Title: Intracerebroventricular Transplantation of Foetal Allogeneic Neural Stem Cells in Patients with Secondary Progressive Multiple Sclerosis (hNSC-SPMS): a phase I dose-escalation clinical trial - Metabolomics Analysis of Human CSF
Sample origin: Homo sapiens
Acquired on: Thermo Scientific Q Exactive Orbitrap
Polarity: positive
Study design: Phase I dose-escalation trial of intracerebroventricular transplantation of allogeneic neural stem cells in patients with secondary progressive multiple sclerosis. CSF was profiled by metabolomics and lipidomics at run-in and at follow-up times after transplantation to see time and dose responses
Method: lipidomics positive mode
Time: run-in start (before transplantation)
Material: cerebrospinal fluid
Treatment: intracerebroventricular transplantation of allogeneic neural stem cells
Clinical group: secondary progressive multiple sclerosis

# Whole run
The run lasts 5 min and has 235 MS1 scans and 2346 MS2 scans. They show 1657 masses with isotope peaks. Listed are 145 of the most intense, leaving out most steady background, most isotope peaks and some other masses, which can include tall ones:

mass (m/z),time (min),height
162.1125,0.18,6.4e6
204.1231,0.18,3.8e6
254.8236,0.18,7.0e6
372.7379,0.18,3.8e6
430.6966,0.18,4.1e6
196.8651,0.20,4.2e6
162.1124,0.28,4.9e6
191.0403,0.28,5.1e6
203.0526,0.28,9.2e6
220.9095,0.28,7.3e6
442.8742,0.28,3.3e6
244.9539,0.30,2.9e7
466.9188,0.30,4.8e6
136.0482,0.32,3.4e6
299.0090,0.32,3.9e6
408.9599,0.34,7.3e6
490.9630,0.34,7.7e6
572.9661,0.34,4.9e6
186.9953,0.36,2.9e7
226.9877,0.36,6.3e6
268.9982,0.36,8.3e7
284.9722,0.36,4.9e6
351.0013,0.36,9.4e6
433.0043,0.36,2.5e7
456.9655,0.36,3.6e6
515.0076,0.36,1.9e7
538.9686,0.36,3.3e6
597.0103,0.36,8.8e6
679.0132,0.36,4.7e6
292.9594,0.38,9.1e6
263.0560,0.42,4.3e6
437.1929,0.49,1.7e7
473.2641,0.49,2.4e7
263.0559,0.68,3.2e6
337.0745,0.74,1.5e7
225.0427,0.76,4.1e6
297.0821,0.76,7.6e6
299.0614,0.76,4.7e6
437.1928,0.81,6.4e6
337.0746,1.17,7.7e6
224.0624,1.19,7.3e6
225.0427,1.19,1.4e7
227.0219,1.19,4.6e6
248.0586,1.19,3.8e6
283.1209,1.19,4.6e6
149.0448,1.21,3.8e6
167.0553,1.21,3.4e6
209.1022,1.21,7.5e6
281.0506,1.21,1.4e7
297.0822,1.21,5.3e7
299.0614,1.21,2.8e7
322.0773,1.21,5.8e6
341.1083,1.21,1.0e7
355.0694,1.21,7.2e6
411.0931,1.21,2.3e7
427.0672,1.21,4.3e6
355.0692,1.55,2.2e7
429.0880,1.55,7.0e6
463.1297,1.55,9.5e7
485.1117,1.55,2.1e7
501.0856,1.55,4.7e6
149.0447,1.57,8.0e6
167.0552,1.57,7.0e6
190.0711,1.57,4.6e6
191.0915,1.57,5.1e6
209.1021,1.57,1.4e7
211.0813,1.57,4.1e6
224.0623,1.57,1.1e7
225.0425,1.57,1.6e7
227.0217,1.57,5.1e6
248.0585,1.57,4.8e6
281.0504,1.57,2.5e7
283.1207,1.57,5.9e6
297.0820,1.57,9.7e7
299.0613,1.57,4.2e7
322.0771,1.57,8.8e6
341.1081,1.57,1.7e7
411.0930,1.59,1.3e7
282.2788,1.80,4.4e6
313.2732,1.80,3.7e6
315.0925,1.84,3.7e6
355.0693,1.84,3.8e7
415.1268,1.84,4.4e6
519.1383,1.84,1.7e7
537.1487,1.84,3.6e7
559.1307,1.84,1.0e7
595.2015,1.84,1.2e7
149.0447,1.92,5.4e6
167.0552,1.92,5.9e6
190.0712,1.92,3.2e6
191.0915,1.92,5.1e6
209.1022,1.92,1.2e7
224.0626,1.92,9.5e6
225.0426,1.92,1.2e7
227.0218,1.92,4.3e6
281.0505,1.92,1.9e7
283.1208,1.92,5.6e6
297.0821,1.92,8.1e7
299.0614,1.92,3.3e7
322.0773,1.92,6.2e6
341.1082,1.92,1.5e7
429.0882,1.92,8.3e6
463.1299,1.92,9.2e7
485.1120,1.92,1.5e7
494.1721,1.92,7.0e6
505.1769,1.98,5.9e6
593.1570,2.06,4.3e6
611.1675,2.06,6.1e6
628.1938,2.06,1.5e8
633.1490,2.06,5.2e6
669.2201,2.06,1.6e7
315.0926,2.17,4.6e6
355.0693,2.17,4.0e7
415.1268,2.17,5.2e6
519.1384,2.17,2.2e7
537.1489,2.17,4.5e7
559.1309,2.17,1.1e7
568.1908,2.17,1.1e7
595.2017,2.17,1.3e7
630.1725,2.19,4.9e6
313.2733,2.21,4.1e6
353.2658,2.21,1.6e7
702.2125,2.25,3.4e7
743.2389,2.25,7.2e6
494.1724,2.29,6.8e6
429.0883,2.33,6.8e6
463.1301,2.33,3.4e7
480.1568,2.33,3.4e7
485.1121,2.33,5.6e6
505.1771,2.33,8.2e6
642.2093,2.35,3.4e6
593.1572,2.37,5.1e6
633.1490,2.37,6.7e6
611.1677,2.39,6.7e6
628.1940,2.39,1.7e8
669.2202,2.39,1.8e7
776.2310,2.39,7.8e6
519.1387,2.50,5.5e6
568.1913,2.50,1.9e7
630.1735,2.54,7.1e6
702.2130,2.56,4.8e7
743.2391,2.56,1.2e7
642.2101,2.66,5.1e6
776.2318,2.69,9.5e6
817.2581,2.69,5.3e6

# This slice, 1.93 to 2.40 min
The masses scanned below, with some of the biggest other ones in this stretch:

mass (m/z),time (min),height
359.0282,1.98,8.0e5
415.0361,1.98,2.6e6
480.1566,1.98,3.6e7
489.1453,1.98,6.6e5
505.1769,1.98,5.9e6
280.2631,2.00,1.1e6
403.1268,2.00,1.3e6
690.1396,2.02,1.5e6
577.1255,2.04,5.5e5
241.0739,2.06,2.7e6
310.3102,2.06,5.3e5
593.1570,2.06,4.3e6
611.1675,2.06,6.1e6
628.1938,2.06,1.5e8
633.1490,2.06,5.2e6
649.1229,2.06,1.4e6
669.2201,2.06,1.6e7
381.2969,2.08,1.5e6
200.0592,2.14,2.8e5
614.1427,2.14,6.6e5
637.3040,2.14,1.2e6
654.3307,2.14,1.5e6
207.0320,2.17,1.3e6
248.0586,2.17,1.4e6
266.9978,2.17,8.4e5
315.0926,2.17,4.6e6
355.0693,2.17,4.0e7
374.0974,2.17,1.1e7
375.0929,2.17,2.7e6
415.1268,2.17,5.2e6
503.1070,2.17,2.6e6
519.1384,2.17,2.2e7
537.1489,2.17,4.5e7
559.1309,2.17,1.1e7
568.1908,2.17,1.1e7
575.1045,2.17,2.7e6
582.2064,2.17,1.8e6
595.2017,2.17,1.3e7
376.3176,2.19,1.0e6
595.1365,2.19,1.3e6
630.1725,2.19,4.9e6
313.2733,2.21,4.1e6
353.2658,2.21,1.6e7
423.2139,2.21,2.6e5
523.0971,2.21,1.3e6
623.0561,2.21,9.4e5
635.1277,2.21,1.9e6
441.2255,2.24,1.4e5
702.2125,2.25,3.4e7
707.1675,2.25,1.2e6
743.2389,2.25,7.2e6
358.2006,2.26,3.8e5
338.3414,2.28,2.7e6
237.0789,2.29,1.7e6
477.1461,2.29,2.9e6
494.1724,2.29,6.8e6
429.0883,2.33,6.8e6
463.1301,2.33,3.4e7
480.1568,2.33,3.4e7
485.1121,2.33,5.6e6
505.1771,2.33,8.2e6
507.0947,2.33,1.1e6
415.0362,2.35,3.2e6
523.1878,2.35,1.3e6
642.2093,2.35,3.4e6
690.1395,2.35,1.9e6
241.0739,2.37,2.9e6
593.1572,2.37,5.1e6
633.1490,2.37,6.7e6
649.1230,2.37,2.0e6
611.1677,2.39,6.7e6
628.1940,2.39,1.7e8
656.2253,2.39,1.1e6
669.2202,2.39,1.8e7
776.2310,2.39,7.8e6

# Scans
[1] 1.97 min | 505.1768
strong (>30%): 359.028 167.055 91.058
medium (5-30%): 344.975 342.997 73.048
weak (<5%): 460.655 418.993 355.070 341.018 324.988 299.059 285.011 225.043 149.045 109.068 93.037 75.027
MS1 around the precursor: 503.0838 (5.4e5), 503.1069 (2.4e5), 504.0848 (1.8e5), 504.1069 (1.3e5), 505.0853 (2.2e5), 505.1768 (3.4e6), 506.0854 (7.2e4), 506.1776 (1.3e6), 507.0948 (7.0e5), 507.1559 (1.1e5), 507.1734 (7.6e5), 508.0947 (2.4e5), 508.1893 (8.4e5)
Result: Likely siloxane background ion. Confidence 0.95.

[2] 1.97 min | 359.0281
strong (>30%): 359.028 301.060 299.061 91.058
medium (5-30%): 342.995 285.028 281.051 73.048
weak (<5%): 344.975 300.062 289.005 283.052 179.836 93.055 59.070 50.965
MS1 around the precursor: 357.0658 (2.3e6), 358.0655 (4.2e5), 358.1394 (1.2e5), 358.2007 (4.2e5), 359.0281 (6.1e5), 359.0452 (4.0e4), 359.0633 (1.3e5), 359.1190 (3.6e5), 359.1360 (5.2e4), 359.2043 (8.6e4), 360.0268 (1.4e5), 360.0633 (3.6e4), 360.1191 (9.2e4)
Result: Likely siloxane background ion. Confidence 0.95. The spectrum may be mixed.

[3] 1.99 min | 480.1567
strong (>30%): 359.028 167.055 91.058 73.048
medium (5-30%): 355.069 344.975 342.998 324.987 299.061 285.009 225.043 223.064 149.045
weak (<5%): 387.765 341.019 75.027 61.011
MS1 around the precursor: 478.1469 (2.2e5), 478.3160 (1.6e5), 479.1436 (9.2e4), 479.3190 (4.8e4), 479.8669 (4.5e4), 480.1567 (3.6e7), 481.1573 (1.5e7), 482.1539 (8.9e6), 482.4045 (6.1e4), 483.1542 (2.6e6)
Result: Likely siloxane background ion. Confidence 0.95.

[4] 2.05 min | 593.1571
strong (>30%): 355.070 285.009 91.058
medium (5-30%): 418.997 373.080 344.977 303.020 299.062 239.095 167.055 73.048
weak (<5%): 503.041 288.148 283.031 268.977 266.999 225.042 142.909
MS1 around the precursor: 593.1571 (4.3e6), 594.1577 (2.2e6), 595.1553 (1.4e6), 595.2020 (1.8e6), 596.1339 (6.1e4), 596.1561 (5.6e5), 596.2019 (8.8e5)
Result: Likely siloxane background ion. Confidence 0.95.

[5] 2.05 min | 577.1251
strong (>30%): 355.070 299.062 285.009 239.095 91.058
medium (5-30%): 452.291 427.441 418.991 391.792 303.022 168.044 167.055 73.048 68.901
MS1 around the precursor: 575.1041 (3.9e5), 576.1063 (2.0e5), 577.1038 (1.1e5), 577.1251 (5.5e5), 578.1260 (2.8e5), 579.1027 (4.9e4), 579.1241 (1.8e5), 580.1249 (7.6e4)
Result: Likely siloxane background ion. Confidence 0.95.

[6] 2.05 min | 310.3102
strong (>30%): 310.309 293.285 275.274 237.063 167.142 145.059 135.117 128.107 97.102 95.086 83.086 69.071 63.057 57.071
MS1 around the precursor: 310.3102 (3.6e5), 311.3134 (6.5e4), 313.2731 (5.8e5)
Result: Tentatively the lipid FA 20:1 amide (C20H39NO, [M+H]+). Confidence 0.54.
Peak formulas, by exact mass: m/z 310.309 C20H40NO+ precursor; m/z 293.285 C20H37O+ loss of NH3; m/z 275.274 C20H35+ loss of H2O + NH3; m/z 135.117 C10H15+; m/z 128.107 C7H14NO+ loss of C13H26; m/z 97.102 C7H13+; m/z 95.086 C7H11+; m/z 83.086 C6H11+; m/z 69.071 C5H9+; m/z 57.071 C4H9+

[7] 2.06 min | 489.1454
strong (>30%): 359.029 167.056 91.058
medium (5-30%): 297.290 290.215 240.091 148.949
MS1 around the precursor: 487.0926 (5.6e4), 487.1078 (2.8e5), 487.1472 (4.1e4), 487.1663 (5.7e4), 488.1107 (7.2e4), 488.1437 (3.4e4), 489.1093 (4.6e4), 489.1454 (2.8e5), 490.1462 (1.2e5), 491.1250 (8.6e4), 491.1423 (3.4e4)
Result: Likely siloxane background ion. Confidence 0.95.

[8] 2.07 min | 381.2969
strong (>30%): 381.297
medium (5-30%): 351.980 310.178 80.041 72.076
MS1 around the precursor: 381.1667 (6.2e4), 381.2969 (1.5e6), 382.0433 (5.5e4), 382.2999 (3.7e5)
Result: The ion is C21H42NaO4+. This ion alone may not settle the call.

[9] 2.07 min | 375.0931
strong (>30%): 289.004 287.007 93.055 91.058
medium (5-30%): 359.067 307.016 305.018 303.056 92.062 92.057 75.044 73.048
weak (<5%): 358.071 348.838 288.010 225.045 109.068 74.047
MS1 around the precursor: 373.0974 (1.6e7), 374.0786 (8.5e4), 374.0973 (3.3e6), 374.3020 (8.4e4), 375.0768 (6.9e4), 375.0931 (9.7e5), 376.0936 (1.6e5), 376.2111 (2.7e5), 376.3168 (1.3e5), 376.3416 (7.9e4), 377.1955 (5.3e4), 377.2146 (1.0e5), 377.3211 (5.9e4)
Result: Formula: undetermined. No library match.

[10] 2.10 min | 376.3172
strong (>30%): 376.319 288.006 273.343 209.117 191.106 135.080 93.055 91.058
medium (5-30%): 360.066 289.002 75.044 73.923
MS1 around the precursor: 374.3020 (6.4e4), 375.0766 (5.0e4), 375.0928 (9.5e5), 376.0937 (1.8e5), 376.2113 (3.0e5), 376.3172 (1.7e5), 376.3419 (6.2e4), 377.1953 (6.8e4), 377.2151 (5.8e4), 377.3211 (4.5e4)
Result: Ion formula probably C22H43NNaO2+. This ion alone may not settle the call. The spectrum may be mixed.

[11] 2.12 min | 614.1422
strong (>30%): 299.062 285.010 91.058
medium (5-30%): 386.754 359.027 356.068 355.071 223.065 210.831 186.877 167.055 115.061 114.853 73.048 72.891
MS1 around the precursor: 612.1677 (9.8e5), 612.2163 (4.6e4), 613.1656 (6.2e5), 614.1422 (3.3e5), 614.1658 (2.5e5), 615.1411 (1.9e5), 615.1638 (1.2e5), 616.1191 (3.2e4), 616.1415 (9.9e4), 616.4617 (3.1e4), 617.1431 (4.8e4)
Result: Likely siloxane background ion. Confidence 0.95.

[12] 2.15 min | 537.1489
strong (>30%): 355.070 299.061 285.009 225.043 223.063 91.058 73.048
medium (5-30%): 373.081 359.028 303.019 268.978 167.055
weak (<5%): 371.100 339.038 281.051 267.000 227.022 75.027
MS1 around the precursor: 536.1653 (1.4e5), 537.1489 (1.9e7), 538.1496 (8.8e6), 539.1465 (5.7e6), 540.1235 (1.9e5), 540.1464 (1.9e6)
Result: Likely siloxane background ion. Confidence 0.95.

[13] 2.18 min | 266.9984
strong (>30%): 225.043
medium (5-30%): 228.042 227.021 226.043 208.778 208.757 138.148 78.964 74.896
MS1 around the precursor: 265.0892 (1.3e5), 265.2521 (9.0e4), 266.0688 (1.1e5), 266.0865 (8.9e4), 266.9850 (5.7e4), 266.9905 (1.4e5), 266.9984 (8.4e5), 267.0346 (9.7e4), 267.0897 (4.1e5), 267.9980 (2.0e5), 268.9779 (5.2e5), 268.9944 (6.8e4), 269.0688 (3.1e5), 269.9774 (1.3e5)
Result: Likely siloxane background ion. Confidence 0.95.

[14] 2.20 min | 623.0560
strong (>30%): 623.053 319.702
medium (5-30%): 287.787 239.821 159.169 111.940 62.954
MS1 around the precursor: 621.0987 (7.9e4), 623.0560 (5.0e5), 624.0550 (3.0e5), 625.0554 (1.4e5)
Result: Likely inorganic or metal-containing ion. Confidence 0.65.

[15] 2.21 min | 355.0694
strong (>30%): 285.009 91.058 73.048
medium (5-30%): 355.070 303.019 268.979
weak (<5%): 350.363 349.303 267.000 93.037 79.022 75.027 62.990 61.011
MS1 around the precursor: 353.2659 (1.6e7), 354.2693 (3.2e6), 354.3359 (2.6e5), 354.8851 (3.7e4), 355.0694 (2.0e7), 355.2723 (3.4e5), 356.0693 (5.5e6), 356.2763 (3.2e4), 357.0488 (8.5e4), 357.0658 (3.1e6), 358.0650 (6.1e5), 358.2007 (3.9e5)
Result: Likely siloxane background ion. Confidence 0.95.

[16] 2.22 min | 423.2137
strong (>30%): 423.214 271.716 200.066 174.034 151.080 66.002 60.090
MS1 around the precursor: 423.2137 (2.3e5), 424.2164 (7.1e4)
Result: Ion formula probably C24H32NaO5+. This ion alone may not settle the call. Much of the strong signal is not assigned to this ion.

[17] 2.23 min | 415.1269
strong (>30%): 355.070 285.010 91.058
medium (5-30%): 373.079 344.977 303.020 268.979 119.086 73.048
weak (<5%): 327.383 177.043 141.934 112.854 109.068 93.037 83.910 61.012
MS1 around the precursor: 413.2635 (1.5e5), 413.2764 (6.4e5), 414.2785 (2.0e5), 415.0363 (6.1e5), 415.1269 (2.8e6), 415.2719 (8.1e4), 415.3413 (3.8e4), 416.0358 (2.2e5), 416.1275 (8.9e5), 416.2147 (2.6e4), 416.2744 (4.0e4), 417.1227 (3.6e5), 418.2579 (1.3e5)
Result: Likely siloxane background ion. Confidence 0.95.

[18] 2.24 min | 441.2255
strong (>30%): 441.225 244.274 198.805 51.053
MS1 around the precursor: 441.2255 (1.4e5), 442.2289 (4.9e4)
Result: The ion is C24H34NaO6+. This ion alone may not settle the call. Much of the strong signal is not assigned to this ion.

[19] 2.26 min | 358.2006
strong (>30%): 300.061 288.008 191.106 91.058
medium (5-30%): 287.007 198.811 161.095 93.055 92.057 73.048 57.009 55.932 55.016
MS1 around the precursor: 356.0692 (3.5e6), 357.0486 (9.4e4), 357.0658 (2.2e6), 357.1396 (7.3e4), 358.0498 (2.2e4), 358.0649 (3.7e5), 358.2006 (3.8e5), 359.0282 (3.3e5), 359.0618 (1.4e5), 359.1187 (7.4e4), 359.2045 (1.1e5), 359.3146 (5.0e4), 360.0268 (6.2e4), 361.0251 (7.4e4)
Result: The ion is C21H28NO4+. Much of the strong signal is not assigned to this ion. The spectrum may be mixed.

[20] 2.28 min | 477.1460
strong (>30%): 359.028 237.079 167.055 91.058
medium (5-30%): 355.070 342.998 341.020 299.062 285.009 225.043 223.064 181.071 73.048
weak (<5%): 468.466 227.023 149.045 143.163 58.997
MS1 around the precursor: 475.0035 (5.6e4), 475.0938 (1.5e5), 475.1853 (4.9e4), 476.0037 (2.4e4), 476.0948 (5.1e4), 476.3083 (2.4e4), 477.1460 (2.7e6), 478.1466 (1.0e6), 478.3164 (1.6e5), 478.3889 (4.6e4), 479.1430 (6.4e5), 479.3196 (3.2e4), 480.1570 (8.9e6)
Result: Likely siloxane background ion. Confidence 0.95.

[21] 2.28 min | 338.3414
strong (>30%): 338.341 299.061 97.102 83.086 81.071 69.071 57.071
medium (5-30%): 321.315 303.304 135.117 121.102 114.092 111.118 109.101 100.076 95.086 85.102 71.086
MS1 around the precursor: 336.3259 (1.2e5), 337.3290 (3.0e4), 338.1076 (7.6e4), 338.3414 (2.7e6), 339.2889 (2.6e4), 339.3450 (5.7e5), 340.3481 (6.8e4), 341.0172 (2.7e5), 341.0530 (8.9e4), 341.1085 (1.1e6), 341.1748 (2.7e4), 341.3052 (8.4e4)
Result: The ion is C22H44NO+. Confidence 1.00. Likely class: Fatty Acyls.
Peak formulas, by exact mass: m/z 338.341 C22H44NO+ precursor; m/z 321.315 C22H41O+ loss of NH3; m/z 303.304 C22H39+ loss of H2O + NH3; m/z 135.117 C10H15+; m/z 121.102 C9H13+; m/z 114.092 C6H12NO+; m/z 111.118 C8H15+; m/z 109.101 C8H13+; m/z 100.076 C5H10NO+; m/z 97.102 C7H13+; m/z 95.086 C7H11+; m/z 85.102 C6H13+; m/z 83.086 C6H11+; m/z 81.071 C6H9+; m/z 71.086 C5H11+; m/z 69.071 C5H9+; m/z 57.071 C4H9+

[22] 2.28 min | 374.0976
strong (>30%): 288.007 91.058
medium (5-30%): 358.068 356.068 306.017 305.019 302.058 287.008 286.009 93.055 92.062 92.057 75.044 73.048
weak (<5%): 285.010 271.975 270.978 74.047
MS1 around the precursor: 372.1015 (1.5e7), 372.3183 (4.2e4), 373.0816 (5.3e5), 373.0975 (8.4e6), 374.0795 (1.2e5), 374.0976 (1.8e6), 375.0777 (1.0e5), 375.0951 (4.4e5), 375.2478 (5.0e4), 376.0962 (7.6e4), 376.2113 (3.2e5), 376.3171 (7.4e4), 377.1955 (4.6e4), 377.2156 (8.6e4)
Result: Formula candidates: C15H18F2N3O4S+, score 0.57. If right, neutral C15H17F2N3O4S, [M+H]+. Assuming C15H18F2N3O4S+: fragment formulas: 358.068 C14H14F2N3O4S+, 302.058 C15H10F2N3S+, 286.009 C10H6F2N3O3S+, 93.055 C3H9O3+, 91.058 C4H11S+, 75.044 C3H7O2+. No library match.

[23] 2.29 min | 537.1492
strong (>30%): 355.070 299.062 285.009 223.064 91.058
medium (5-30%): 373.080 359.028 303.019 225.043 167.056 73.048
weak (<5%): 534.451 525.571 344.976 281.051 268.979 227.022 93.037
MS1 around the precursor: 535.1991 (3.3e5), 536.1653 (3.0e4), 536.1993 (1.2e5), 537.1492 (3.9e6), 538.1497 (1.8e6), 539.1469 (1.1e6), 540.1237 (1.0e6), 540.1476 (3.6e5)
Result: Likely siloxane background ion. Confidence 0.95.

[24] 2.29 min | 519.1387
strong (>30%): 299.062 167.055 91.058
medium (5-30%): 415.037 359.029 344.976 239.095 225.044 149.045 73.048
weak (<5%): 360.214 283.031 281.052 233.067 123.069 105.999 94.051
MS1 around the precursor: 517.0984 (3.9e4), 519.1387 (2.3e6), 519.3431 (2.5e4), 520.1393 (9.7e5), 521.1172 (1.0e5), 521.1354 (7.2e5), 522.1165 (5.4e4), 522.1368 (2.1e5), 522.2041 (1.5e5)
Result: Likely siloxane background ion. Confidence 0.95.

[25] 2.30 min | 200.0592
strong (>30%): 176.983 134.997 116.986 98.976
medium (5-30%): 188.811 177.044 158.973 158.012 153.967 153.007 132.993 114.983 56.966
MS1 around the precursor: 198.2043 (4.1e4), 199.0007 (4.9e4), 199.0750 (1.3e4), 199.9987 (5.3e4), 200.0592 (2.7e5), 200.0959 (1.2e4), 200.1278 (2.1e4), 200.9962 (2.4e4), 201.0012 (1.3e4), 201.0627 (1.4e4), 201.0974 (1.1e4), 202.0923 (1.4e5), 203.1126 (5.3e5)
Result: Likely calcium adduct ion: CaC8H13N2Na+. Confidence 0.68.

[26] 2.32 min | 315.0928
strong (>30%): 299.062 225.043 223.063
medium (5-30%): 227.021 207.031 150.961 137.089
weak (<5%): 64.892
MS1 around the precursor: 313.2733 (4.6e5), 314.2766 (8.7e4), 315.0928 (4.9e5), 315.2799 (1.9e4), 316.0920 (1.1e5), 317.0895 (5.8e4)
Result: Likely siloxane background ion. Confidence 0.95.

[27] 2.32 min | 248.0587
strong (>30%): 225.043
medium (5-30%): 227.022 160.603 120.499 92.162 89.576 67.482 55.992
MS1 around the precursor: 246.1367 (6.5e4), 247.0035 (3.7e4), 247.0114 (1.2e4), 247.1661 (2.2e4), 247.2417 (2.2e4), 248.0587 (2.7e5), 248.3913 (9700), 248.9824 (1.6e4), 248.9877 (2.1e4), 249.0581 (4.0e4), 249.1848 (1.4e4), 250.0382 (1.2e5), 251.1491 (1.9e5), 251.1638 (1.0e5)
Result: Likely siloxane background ion. A better scan would help confirm this. Confidence 0.93.

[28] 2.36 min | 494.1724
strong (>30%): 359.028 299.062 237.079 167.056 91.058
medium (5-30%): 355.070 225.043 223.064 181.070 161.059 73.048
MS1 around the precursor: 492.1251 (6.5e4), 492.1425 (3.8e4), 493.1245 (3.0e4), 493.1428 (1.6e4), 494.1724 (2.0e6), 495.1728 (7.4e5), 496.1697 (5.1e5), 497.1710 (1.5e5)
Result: Likely siloxane background ion. Confidence 0.95.

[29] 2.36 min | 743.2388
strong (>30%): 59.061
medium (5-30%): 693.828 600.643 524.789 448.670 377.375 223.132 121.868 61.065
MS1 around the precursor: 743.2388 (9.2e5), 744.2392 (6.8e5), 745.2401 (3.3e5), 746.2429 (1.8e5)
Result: Formula: undetermined. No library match.

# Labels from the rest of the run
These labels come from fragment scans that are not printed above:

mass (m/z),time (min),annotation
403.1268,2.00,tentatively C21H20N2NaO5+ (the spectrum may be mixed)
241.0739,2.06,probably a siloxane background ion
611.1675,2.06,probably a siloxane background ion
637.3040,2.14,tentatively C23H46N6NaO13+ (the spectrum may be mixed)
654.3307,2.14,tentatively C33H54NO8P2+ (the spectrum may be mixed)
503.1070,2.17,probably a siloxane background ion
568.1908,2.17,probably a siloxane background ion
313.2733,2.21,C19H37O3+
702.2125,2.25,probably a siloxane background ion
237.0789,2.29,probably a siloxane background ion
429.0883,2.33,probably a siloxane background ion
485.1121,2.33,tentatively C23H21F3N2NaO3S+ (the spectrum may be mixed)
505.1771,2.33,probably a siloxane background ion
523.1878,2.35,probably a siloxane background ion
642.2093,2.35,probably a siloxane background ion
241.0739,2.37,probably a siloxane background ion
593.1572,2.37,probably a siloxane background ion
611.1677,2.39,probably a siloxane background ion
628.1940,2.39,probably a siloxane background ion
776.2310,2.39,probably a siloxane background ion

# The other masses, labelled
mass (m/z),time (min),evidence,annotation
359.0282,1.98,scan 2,probably a siloxane background ion
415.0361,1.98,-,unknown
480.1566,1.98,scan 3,probably a siloxane background ion
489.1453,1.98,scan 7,probably a siloxane background ion
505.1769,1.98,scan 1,probably a siloxane background ion
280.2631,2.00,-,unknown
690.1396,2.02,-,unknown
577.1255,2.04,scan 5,probably a siloxane background ion
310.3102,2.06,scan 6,"tentatively FA 20:1 amide, C20H39NO [M+H]+"
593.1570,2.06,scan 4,probably a siloxane background ion
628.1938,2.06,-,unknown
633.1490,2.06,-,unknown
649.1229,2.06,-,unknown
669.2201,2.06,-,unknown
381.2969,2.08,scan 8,probably C21H42NaO4+
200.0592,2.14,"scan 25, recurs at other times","probably a calcium adduct ion (perhaps background, or a peak's tail)"
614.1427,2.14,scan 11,probably a siloxane background ion
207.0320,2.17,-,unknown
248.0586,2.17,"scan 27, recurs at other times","probably a siloxane background ion (perhaps background, or a peak's tail)"
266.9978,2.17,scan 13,probably a siloxane background ion
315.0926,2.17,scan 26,probably a siloxane background ion
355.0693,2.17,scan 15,probably a siloxane background ion
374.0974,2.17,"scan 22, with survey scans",probably an isotope peak of 371.1007
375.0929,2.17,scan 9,unknown
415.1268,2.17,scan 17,probably a siloxane background ion
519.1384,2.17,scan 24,probably a siloxane background ion
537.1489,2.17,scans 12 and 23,probably a siloxane background ion
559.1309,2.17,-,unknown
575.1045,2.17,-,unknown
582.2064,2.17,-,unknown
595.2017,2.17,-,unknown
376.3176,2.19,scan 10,tentatively C22H43NNaO2+ (the spectrum may be mixed)
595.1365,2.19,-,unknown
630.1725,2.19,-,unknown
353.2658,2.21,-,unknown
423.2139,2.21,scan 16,tentatively C24H32NaO5+ (the spectrum may be mixed)
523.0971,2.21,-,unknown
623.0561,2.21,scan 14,probably an inorganic or metal-containing ion
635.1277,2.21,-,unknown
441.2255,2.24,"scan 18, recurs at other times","probably C24H34NaO6+ (the spectrum may be mixed) (perhaps background, or a peak's tail)"
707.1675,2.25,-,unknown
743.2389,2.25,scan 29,unknown
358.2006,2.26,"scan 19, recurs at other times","probably C21H28NO4+ (the spectrum may be mixed) (perhaps background, or a peak's tail)"
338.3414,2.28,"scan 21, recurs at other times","C22H44NO+ (perhaps background, or a peak's tail)"
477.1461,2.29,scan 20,probably a siloxane background ion
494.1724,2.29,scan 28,probably a siloxane background ion
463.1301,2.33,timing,probably [M+H]+ of the molecule that gives 485.1121 (tentatively C23H21F3N2O3S)
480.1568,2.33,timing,probably [M+NH4]+ of the molecule that gives 485.1121 (tentatively C23H21F3N2O3S)
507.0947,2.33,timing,probably [M+2Na-H]+ of the molecule that gives 485.1121 (tentatively C23H21F3N2O3S)
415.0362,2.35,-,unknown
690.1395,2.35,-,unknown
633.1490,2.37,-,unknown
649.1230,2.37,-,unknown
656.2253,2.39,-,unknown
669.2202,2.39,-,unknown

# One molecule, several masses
- At 2.33 min, 4 masses probably come from one molecule, C23H21F3N2O3S: 485.1121 [M+Na]+, 463.1301 [M+H]+, 480.1568 [M+NH4]+ and 507.0947 [M+2Na-H]+.